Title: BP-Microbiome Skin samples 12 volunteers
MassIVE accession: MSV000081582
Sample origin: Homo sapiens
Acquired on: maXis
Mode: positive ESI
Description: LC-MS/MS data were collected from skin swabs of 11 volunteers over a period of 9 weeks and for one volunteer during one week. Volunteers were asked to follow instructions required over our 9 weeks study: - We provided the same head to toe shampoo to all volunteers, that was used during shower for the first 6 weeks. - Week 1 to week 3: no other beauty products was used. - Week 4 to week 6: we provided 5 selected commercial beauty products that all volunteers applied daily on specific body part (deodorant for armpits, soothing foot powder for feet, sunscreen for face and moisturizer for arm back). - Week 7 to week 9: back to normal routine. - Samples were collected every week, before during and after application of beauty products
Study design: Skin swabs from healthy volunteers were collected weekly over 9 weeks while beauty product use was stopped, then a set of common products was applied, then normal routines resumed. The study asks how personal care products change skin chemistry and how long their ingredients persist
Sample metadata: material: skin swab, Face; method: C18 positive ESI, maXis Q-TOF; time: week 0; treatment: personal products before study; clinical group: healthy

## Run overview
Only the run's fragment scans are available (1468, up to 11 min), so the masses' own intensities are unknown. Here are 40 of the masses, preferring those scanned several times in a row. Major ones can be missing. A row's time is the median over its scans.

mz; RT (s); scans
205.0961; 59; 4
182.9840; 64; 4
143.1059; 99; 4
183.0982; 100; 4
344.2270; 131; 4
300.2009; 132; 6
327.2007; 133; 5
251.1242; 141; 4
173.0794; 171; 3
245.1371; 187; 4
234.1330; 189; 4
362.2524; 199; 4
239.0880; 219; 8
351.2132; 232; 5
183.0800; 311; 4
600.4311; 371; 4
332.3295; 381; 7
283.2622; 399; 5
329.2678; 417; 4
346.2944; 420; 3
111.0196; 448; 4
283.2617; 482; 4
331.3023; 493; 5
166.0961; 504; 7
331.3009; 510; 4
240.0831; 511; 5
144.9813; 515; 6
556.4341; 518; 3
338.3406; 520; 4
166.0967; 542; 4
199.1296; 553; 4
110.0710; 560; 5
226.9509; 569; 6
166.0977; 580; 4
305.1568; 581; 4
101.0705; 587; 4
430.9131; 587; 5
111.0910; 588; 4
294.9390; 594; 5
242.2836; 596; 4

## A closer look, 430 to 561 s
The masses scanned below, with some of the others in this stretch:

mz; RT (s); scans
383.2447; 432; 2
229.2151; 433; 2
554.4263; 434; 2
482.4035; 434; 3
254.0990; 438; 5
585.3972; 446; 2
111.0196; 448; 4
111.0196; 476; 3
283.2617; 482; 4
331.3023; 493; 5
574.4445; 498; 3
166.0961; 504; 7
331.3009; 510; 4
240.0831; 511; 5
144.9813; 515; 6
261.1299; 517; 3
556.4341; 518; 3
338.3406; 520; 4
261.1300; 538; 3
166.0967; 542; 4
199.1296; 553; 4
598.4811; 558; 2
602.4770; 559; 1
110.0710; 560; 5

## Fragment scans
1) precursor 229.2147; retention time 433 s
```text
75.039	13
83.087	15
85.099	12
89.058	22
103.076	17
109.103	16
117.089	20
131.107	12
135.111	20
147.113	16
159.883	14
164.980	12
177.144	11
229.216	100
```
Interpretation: The ion is C14H29O2+. This scan alone may not settle the call.

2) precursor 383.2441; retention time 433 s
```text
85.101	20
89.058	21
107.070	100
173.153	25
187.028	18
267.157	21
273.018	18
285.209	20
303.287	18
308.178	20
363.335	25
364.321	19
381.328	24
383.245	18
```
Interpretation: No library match. Formula: undetermined. Mass differences fit SO3 to 303.287. Low-mass fragments fit 107.070 C4H11O3+, 85.101 C6H13+.

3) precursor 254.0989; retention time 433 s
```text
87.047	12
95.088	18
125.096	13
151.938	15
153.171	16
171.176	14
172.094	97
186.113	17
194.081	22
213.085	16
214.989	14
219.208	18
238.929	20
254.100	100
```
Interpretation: Tentative composition C10H17NNaO5+. This scan alone may not settle the call.

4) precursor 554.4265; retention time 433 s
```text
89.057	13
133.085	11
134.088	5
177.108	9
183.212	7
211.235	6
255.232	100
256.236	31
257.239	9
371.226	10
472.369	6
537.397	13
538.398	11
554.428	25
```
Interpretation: Tentative composition C28H60NO9+. (p = 0.57).
Peak assignments:
- 554.428: C28H60NO9+ (precursor)
- 538.398: C27H56NO9+
- 537.397: C28H57O9+
- 371.226: C16H35O9+
- 255.232: C16H31O2+
- 183.212: C13H27+
- 133.085: C6H13O3+

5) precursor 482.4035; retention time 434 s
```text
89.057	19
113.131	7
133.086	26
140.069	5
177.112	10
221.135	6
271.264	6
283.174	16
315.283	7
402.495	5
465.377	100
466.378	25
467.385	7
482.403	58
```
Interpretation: Likely formula C25H52O7 ([M+NH4]+, ion C25H56NO7+). (p = 0.85).
Peak assignments:
- 482.403: C25H56NO7+ (precursor)
- 465.377: C25H53O7+
- 283.174: C12H27O7+
- 113.131: C8H17+
Candidates for C25H52O7 [M+NH4]+, with the chance of each:
- CCCCCCCCCCCCCOCCOCCOCCOCCOCCOCCO: 33%
- CC(C)CCCCCCCCCCOCCOCCOCCOCCOCCOCCO: 15%
- something else: 52%

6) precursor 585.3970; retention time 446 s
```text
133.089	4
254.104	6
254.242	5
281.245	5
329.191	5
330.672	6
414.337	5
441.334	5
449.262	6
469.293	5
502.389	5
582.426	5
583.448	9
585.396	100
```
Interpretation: Tentative composition C30H58NaO9+. This spectrum alone may not be enough to confirm it.

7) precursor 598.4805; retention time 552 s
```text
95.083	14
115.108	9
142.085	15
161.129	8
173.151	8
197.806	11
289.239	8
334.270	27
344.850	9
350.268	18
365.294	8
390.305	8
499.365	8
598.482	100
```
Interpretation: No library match. Formula: undetermined.

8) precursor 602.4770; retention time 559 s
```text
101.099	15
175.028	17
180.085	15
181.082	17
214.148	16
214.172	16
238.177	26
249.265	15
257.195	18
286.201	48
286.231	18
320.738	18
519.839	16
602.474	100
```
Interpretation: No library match. Formula: undetermined.

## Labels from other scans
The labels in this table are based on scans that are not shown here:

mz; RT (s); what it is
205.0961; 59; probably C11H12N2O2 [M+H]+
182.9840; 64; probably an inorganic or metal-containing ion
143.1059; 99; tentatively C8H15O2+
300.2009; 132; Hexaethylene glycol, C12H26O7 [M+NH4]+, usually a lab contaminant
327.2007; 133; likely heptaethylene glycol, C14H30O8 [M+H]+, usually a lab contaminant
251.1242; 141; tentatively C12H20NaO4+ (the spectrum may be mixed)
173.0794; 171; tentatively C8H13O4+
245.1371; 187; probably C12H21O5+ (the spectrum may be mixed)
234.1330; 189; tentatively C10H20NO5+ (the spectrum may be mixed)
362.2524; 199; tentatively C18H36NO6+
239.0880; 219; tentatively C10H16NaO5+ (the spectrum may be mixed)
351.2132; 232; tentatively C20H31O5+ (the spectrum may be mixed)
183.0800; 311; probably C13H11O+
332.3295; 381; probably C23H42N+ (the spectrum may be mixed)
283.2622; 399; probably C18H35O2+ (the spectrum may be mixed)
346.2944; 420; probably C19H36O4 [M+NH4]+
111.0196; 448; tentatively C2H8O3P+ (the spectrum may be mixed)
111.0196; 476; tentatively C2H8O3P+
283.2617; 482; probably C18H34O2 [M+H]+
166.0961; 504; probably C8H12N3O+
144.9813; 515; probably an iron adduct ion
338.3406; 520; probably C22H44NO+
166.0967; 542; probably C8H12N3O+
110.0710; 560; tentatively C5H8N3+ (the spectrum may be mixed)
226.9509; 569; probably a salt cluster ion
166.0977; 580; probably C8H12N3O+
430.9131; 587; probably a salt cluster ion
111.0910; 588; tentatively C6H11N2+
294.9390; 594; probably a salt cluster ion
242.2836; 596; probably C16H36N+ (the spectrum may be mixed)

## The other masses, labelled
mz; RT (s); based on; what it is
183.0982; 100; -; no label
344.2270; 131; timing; probably [M+NH4]+ of the molecule that gives 327.2007 (likely heptaethylene glycol), usually a lab contaminant
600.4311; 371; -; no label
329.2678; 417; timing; probably [M+H]+ of the molecule that gives 346.2944 (C19H36O4)
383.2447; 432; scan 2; no label
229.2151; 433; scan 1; probably C14H29O2+
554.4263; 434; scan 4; tentatively C28H60NO9+
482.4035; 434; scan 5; probably C25H52O7 [M+NH4]+, in a PEG-type series, so probably a contaminant
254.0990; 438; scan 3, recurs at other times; tentatively C10H17NNaO5+ (perhaps background, or a peak's tail)
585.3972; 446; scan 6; tentatively C30H58NaO9+
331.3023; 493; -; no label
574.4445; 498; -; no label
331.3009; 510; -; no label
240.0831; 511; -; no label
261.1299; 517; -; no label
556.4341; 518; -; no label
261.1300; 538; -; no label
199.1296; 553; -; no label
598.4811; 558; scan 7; no label
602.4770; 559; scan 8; no label
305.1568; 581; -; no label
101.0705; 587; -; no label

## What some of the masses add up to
- At 133 s, 2 masses probably come from one molecule, likely heptaethylene glycol (C14H30O8), usually a lab contaminant: 327.2007 [M+H]+ and 344.2270 [M+NH4]+.
- At 420 s, 2 masses probably come from one molecule, C19H36O4: 346.2944 [M+NH4]+ and 329.2678 [M+H]+.